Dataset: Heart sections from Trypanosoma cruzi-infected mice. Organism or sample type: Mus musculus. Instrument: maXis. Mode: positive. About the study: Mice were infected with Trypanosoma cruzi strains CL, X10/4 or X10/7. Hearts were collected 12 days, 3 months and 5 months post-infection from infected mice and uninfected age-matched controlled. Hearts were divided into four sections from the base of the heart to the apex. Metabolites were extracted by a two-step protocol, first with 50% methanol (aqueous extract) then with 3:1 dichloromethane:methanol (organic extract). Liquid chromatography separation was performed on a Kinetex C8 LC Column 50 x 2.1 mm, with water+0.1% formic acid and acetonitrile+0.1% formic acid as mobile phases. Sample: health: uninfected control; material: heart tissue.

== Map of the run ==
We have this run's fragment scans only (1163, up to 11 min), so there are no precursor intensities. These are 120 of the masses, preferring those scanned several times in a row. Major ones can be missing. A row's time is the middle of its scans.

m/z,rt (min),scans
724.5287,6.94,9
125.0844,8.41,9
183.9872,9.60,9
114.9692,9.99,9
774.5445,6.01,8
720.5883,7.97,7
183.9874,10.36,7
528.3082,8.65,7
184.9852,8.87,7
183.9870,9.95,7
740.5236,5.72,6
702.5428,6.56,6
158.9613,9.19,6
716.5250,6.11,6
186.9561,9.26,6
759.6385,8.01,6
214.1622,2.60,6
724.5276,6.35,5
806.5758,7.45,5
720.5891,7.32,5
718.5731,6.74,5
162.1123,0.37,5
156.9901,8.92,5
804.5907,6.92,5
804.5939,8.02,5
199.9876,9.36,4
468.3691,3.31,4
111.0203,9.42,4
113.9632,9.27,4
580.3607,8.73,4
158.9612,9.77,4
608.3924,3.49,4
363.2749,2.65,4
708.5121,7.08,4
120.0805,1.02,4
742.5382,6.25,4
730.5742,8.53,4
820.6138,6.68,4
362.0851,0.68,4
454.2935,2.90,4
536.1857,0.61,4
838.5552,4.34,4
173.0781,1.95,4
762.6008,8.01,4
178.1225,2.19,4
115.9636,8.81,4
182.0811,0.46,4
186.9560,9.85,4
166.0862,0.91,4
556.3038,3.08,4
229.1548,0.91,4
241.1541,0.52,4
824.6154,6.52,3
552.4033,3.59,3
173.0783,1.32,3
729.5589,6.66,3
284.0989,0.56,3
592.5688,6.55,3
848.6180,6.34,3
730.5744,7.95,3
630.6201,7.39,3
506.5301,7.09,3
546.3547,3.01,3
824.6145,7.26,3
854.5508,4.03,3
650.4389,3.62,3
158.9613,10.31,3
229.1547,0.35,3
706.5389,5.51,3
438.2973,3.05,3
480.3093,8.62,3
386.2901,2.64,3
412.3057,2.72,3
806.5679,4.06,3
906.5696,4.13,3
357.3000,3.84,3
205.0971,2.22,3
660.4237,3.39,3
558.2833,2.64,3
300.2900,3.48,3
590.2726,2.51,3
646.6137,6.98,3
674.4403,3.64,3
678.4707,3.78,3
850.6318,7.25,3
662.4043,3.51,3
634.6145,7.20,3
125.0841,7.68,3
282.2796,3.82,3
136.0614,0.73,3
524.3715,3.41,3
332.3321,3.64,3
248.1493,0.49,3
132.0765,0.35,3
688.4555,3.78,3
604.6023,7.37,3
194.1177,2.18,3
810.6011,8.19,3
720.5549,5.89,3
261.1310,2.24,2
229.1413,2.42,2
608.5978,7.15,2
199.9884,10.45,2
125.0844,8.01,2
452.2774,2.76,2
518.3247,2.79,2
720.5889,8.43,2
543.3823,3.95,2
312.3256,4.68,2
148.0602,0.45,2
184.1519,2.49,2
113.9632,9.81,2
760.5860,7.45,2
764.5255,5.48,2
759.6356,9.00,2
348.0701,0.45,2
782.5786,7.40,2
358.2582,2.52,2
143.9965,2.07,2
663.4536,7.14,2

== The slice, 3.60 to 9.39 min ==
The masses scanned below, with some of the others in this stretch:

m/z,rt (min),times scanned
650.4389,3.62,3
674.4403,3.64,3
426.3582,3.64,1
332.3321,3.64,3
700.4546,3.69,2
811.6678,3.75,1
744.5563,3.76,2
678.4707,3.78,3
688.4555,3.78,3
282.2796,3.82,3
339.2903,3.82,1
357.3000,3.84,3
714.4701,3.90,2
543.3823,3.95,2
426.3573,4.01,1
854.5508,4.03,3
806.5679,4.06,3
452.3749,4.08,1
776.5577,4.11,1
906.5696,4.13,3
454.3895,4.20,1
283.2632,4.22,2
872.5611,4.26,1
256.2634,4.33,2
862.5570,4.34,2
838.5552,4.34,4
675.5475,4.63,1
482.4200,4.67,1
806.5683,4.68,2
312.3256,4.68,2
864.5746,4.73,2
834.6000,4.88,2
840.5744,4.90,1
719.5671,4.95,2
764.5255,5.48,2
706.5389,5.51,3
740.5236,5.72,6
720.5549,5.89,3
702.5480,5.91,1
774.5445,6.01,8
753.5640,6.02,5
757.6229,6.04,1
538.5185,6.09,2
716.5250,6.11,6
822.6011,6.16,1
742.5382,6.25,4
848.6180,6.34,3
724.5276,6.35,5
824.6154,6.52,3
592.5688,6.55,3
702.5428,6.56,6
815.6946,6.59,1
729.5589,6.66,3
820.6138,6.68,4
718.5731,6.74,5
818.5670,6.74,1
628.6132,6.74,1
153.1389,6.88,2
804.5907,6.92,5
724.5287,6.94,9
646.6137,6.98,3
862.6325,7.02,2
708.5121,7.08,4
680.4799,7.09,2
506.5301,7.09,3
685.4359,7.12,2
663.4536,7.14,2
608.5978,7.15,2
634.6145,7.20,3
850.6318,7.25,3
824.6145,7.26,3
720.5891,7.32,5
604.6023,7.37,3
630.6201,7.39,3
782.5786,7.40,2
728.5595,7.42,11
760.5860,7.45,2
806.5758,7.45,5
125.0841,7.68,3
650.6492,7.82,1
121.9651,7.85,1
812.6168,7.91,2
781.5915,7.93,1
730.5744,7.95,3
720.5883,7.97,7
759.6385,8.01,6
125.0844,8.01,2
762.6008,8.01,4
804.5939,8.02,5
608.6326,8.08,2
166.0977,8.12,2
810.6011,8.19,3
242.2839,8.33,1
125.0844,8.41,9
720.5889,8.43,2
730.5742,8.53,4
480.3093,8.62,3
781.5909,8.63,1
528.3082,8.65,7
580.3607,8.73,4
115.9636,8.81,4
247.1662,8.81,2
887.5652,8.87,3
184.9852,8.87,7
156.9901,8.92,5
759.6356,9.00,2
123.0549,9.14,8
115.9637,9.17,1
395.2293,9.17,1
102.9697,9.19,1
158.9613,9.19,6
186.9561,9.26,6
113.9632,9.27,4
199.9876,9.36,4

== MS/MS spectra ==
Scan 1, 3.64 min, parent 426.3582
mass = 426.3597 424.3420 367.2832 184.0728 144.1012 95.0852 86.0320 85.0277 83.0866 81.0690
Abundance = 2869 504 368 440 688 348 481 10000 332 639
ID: Peaks explained: 144.1012 C7H14NO2+, 85.0277 C4H5O2+, 81.0690 C6H9+. Level 3: CAR 18:1 | C25H47NO4 | [M+H]+.

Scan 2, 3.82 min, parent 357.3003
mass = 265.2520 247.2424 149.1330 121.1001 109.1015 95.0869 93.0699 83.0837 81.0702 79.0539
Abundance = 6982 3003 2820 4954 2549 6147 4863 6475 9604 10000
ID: Fragment formulas: 81.0702 C6H9+, 79.0539 C6H7+. Tentative: MG 18:1 (C21H40O4, [M+H]+). The chain is known only by its carbons and double bonds.

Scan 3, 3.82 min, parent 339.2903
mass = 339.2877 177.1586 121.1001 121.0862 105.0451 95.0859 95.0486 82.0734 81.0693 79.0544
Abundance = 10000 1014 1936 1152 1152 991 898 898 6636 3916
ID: Appears at about the same time as scan 2, and the two masses fit one molecule, C21H40O4, as [M+H]+ there and [M+H-H2O]+ here. The ion is then C21H39O3+.

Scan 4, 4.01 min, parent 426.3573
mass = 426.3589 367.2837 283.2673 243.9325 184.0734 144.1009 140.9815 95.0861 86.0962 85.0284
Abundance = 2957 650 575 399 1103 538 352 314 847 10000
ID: Level 3: CAR 18:1 | C25H47NO4 | [M+H]+.

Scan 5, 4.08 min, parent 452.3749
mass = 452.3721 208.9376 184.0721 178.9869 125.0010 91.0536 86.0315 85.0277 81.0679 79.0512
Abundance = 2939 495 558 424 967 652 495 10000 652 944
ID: Assigned product ions: 91.0536 C7H7+, 85.0277 C4H5O2+. Ion formula C27H50NO4+; adduct and structure open. (p = 0.91)

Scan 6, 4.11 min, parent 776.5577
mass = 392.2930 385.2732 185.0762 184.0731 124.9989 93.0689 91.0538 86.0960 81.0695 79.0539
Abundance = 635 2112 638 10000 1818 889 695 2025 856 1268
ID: Assigned ions: 385.2732 C25H37O3+, 86.0960 C5H12N+, 79.0539 C6H7+. Best ion formula, uncertain: C45H79NO7P+. (p = 0.85)

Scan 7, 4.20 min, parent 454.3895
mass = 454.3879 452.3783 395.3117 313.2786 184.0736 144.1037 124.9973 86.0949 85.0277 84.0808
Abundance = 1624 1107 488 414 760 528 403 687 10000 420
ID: Fragments: 395.3117 C24H43O4+, 85.0277 C4H5O2+, 84.0808 C5H10N+. Ion formula C27H52NO4+; adduct and structure open. (p = 0.98)

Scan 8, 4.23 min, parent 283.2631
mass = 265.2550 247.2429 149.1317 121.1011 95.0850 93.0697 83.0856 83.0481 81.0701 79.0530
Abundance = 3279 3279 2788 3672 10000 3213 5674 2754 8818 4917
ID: Fragments: 95.0850 C7H11+, 81.0701 C6H9+. Ion formula C18H35O2+; adduct and structure open. (p = 1.00)

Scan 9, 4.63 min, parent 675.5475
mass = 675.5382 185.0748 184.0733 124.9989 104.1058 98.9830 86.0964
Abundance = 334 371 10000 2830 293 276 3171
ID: Ion formula C37H76N2O6P+; adduct and structure open. (p = 1.00)

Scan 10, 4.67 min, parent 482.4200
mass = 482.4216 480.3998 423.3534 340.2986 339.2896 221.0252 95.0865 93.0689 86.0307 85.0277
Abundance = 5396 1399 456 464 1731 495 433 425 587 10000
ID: Formula candidates: C29H56NO4+ 0.53. Small ions: 85.0277 C4H5O2+.

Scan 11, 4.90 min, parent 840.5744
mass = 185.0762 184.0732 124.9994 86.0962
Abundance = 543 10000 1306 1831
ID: A weak lead: PS 40:4, C46H82NO10P, [M+H]+. The call may need more than this one scan. (p = 0.52)

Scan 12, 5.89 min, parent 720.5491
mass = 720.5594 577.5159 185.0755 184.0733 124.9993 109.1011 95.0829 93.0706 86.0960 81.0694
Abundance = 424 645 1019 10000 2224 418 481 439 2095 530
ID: Fragments: 577.5159 C37H69O4+, 109.1011 C8H13+, 93.0706 C7H9+, 86.0960 C5H12N+, 81.0694 C6H9+. Ion formula C39H79NO8P+; adduct and structure open. (p = 1.00)

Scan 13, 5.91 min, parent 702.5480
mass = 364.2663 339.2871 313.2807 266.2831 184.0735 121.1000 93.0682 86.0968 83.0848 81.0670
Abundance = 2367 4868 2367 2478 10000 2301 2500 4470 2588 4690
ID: Ion formula C39H77NO7P+; adduct and structure open. A better scan would help confirm this. (p = 0.95)

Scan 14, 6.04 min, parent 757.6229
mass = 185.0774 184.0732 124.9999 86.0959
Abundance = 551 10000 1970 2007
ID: Fragments are those of a sphingomyelin. Mass fits SM 38:2;O2, C43H85N2O6P, as [M+H]+. Only the total of carbons and double bonds is known.

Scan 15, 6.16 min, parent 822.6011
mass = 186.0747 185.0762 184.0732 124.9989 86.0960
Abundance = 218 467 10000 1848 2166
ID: Ion formula C47H85NO8P+; adduct and structure open. (p = 0.99)

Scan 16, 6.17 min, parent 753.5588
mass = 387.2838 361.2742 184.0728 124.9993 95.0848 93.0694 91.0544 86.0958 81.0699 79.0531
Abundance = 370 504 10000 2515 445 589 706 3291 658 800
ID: Small ions: 93.0694 C7H9+, 91.0544 C7H7+, 86.0958 C5H12N+, 81.0699 C6H9+.

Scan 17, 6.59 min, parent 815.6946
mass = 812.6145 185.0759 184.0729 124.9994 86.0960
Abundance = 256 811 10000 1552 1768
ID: [M+H]+ of SM 42:1;O2, C47H95N2O6P. (p = 0.94)

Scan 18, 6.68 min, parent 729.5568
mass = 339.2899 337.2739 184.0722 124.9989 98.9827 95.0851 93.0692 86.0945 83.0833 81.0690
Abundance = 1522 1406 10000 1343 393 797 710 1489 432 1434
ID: Best ion formula, uncertain: C41H79NO7P+. The selected precursor is its M+1 isotope peak. (p = 0.59)

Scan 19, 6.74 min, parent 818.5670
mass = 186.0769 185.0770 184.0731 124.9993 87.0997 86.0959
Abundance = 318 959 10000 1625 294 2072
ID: Ion formula C47H81NO8P+; adduct and structure open. (p = 0.94) Likely class: Glycerophospholipids.

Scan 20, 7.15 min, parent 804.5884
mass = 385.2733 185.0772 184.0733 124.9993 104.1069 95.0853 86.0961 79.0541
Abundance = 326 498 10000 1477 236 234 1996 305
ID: Best ion formula, uncertain: C47H83NO7P+. (p = 0.58)

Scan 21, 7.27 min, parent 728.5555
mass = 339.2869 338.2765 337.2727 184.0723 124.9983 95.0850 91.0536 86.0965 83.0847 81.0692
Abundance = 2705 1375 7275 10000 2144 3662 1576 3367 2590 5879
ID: Assigned product ions: 337.2727 C21H37O3+, 95.0850 C7H11+, 81.0692 C6H9+. Ion formula C41H79NO7P+; adduct and structure open. (p = 0.94) Likely class: Glycerophospholipids.

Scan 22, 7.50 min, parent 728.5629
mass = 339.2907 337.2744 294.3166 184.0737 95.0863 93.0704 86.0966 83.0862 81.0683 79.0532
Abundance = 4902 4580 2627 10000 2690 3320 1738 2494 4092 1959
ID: Assigned ions: 337.2744 C21H37O3+, 95.0863 C7H11+, 93.0704 C7H9+, 86.0966 C5H12N+, 83.0862 C6H11+, 79.0532 C6H7+. Best ion formula, uncertain: C41H79NO7P+. (p = 0.75)

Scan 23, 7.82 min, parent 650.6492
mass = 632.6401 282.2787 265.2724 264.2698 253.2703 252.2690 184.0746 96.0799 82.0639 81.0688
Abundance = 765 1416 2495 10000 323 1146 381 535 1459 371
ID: Best ion formula, uncertain: C42H84NO3+. A better scan would help confirm this.

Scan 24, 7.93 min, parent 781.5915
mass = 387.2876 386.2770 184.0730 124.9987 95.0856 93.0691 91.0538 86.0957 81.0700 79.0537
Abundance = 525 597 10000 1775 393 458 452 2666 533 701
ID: Best ion formula, uncertain: C45H83NO7P+. The selected precursor is its M+1 isotope peak. (p = 0.63)

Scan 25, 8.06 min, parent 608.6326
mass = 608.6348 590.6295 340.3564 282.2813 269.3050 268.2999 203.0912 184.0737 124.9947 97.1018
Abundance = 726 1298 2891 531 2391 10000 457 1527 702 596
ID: Fragments: 340.3564 C22H46NO+, 268.2999 C18H38N+, 97.1018 C7H13+. Ion formula C40H82NO2+; adduct and structure open. (p = 0.97).
Chance of each structure for C40H81NO2 [M+H]+:
N-[(2S,3R)-3-hydroxyoctadecan-2-yl]docosanamide, CCCCCCCCCCCCCCCCCCCCCC(=O)NC(C)C(O)CCCCCCCCCCCCCCC 14%
not listed 86%

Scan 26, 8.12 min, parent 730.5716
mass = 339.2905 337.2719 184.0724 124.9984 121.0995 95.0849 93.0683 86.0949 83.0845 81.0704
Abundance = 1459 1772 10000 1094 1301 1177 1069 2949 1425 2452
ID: Assigned product ions: 337.2719 C21H37O3+, 95.0849 C7H11+, 83.0845 C6H11+, 81.0704 C6H9+. Best ion formula, uncertain: C41H81NO7P+. (p = 0.74)

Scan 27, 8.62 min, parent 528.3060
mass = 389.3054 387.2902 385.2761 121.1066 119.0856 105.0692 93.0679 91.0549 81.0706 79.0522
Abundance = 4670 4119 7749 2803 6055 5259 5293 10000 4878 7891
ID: Assigned product ions: 389.3054 C25H41O3+, 387.2902 C25H39O3+, 119.0856 C9H11+, 105.0692 C8H9+, 91.0549 C7H7+, 81.0706 C6H9+. Level 3: LPE 22:5 | C27H46NO7P | [M+H]+. Double-bond position and branching are not determined.

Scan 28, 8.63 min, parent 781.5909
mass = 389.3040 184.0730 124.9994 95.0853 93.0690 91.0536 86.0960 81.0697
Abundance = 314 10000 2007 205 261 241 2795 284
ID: Best ion formula, uncertain: C45H83NO7P+. The selected precursor is its M+1 isotope peak. (p = 0.71)

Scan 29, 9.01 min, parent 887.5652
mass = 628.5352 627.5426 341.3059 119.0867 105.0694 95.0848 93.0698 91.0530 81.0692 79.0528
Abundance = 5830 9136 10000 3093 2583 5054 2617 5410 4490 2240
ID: Small ions: 105.0694 C8H9+, 95.0848 C7H11+, 93.0698 C7H9+, 81.0692 C6H9+.

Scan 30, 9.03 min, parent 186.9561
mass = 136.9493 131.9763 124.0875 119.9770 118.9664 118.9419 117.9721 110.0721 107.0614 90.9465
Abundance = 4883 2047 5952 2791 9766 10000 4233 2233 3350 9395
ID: Best ion formula, uncertain: C4H5Cl2O4+. A better scan would help confirm this. Much of the strong signal is not assigned to this ion.

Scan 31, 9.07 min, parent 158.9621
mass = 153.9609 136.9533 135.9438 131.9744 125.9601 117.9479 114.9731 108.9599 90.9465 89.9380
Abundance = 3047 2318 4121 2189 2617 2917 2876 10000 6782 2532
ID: Likely salt cluster ion. A better scan would help confirm this. (p = 0.78)

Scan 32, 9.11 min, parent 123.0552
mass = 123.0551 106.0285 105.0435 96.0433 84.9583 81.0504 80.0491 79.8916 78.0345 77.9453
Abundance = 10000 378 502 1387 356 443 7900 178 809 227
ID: Assigned ions: 105.0435 C6H5N2+, 96.0433 C5H6NO+, 80.0491 C5H6N+, 78.0345 C5H4N+. [M+H]+ of C6H6N2O, probably Nicotinamide, NC(=O)c1cccnc1. (p = 0.89).
Chance of each structure for C6H6N2O [M+H]+:
Nicotinamide, NC(=O)c1cccnc1 89%
not listed 11%

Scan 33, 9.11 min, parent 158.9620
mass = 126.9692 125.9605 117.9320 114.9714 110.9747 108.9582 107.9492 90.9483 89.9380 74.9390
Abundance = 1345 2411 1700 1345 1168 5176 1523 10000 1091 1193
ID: Likely salt cluster ion. (p = 0.80)

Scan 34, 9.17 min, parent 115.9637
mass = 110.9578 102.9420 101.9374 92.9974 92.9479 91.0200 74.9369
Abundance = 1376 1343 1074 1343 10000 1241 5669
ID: Likely inorganic or metal-containing ion. (p = 0.80)

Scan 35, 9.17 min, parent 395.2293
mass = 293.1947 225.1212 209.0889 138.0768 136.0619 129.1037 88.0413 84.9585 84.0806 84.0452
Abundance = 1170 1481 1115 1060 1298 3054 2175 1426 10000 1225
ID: Small ions: 84.0806 C5H10N+, 84.0452 C4H6NO+. Often a marker: 84.0806 (lysine or pipecolate immonium); isomers are possible.

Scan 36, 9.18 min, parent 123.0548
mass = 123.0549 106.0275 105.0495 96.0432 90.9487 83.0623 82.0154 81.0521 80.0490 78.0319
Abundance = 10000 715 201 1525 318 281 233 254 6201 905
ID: [M+H]+ of C6H6N2O, probably Nicotinamide, NC(=O)c1cccnc1. A better scan would help confirm this. (p = 0.89).
Chance of each structure for C6H6N2O [M+H]+:
Nicotinamide, NC(=O)c1cccnc1 89%
not listed 11%

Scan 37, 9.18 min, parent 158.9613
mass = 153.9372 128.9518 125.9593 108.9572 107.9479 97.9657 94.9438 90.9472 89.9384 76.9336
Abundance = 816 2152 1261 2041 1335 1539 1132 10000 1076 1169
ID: Likely inorganic or metal-containing ion. A better scan would help confirm this. (p = 0.78)

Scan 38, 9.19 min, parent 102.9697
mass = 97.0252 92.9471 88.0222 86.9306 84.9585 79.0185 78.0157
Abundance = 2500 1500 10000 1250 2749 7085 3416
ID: Mass differences fit H2O to 84.9585.

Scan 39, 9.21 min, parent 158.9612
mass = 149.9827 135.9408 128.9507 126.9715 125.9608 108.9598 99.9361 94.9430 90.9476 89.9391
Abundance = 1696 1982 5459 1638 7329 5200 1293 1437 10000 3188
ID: Likely inorganic or metal-containing ion. (p = 0.80)

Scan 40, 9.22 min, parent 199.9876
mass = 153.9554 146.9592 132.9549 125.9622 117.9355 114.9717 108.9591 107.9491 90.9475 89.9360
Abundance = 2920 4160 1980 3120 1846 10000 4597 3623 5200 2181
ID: Likely inorganic or metal-containing ion. (p = 0.80)

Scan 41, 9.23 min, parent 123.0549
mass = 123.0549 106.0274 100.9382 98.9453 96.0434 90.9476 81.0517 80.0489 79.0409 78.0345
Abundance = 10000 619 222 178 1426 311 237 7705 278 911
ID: Assigned ions: 106.0274 C6H4NO+, 96.0434 C5H6NO+, 80.0489 C5H6N+, 78.0345 C5H4N+. [M+H]+ of C6H6N2O, probably Nicotinamide, NC(=O)c1cccnc1. (p = 0.89).
Chance of each structure for C6H6N2O [M+H]+:
Nicotinamide, NC(=O)c1cccnc1 89%
not listed 11%

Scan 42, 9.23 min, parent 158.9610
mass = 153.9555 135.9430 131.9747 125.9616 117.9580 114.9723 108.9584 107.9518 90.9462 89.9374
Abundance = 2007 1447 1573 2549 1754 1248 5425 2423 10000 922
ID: Likely inorganic or metal-containing ion. (p = 0.80)

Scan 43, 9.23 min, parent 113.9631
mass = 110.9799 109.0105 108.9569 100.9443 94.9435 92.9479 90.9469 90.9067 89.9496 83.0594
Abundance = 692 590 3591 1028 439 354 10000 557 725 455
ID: Likely inorganic or metal-containing ion. (p = 0.80)

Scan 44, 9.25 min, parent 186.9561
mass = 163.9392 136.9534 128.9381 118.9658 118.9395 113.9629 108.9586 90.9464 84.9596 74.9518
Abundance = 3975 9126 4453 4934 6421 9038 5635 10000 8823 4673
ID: Best ion formula, uncertain: C4H5Cl2O4+. A better scan would help confirm this. Much of the strong signal is not assigned to this ion.

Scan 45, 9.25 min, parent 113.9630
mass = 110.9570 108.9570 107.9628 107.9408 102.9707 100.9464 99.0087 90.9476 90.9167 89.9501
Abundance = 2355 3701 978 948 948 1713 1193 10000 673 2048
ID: Probably not a sample metabolite as such: iron adduct ion, FeC2H4NO+. A better scan would help confirm this. (p = 0.94)

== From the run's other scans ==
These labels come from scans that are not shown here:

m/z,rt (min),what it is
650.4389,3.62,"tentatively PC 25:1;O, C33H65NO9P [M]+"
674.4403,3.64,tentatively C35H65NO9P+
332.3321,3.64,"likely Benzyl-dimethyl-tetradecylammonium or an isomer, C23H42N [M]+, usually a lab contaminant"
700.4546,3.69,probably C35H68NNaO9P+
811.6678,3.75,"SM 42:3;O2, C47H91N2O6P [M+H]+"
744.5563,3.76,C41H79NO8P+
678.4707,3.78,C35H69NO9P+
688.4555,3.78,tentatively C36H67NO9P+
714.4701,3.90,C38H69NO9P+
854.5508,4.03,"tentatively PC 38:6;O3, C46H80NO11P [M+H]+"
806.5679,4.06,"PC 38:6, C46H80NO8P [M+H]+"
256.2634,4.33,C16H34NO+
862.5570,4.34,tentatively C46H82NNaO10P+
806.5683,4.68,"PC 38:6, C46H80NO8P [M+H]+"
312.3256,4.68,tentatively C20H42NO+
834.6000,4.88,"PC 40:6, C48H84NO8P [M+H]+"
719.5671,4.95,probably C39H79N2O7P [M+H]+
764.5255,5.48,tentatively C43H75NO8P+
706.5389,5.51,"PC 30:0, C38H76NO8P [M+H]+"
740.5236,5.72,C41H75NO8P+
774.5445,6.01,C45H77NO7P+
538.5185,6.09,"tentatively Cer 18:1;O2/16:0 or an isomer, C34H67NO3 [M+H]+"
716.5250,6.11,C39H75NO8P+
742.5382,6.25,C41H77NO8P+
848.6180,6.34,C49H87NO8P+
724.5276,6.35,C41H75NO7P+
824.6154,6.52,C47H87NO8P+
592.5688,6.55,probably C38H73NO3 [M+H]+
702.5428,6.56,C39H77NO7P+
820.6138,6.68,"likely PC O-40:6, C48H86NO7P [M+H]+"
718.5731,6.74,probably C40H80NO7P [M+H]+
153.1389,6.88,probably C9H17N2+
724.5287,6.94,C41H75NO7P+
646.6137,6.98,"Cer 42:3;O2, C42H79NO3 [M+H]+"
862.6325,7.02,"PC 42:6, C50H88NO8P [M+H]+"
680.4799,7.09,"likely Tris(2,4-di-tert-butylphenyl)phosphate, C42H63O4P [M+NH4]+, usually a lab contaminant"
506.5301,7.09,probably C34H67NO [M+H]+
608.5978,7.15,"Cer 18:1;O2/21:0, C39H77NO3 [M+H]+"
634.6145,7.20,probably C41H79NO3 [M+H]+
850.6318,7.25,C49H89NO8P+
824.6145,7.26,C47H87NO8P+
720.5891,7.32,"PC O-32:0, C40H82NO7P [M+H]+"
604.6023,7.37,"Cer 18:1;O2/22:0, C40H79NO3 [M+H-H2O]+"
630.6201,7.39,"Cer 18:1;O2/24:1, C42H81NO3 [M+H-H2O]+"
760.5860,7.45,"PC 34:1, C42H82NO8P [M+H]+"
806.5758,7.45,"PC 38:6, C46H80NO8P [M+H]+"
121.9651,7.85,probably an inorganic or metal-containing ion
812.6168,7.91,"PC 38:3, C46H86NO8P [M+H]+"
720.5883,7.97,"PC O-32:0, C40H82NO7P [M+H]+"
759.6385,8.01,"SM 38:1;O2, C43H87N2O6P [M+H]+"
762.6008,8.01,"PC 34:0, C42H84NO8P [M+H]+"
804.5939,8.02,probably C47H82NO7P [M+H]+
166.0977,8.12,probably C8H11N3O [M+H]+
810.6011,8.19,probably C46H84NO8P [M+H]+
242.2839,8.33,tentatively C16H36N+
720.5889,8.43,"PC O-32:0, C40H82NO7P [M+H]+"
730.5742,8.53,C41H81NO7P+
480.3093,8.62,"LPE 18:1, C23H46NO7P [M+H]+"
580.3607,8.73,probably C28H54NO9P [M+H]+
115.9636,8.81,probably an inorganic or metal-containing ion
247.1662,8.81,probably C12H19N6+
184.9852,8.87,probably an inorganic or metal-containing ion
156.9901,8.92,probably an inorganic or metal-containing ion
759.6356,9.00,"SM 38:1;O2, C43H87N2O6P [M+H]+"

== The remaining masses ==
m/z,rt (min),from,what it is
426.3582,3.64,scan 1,"CAR 18:1, C25H47NO4 [M+H]+"
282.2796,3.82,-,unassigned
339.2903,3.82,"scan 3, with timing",probably [M+H-H2O]+ of the molecule that gives 357.3000 (tentatively MG 18:1 or an isomer)
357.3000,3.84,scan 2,"tentatively MG 18:1 or an isomer, C21H40O4 [M+H]+"
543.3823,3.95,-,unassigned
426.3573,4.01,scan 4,"CAR 18:1, C25H47NO4 [M+H]+"
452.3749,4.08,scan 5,C27H50NO4+
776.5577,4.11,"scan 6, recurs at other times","tentatively C45H79NO7P+ (perhaps background, or a peak's tail)"
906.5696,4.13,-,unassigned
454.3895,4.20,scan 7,C27H52NO4+
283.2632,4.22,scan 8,C18H35O2+
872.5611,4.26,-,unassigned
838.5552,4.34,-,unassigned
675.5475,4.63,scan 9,C37H76N2O6P+
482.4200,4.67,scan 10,unassigned
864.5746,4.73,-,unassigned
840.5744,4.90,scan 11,"tentatively PS 40:4, C46H82NO10P [M+H]+"
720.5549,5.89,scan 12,C39H79NO8P+
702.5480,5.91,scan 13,probably C39H77NO7P+
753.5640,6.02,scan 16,unassigned
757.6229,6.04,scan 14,"SM 38:2;O2, C43H85N2O6P [M+H]+"
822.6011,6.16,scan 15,C47H85NO8P+
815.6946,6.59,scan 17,"SM 42:1;O2, C47H95N2O6P [M+H]+"
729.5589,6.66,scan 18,perhaps an isotope peak of C41H79NO7P+
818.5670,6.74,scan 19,C47H81NO8P+
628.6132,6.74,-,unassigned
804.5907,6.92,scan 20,tentatively C47H83NO7P+
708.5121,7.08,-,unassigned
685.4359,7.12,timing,"probably [M+Na]+ of the molecule that gives 680.4799 (likely Tris(2,4-di-tert-butylphenyl)phosphate), usually a lab contaminant"
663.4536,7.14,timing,"probably [M+H]+ of the molecule that gives 680.4799 (likely Tris(2,4-di-tert-butylphenyl)phosphate), usually a lab contaminant"
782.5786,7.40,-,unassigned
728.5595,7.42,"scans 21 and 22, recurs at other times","C41H79NO7P+ (perhaps background, or a peak's tail)"
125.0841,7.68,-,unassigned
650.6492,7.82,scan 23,tentatively C42H84NO3+
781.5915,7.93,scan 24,perhaps an isotope peak of C45H83NO7P+
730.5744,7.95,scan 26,tentatively C41H81NO7P+
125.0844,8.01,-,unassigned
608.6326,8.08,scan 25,C40H82NO2+
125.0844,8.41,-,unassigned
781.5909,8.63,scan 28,perhaps an isotope peak of C45H83NO7P+
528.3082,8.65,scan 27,"LPE 22:5, C27H46NO7P [M+H]+"
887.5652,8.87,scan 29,unassigned
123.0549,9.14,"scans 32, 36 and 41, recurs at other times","likely Nicotinamide, C6H6N2O [M+H]+ (perhaps background, or a peak's tail)"
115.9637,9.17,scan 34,probably an inorganic or metal-containing ion
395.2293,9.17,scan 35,unassigned
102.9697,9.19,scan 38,unassigned
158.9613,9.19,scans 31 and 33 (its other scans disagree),probably a salt cluster ion
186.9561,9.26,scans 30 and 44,tentatively C4H5Cl2O4+ (the spectrum may be mixed)
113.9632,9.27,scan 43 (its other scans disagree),probably an inorganic or metal-containing ion
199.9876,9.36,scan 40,probably an inorganic or metal-containing ion

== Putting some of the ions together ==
- At 3.84 min, 2 masses probably come from one molecule, tentatively MG 18:1 or an isomer (C21H40O4): 357.3000 [M+H]+ and 339.2903 [M+H-H2O]+.
- At 7.09 min, 3 masses probably come from one molecule, likely Tris(2,4-di-tert-butylphenyl)phosphate (C42H63O4P), usually a lab contaminant: 680.4799 [M+NH4]+, 663.4536 [M+H]+ and 685.4359 [M+Na]+.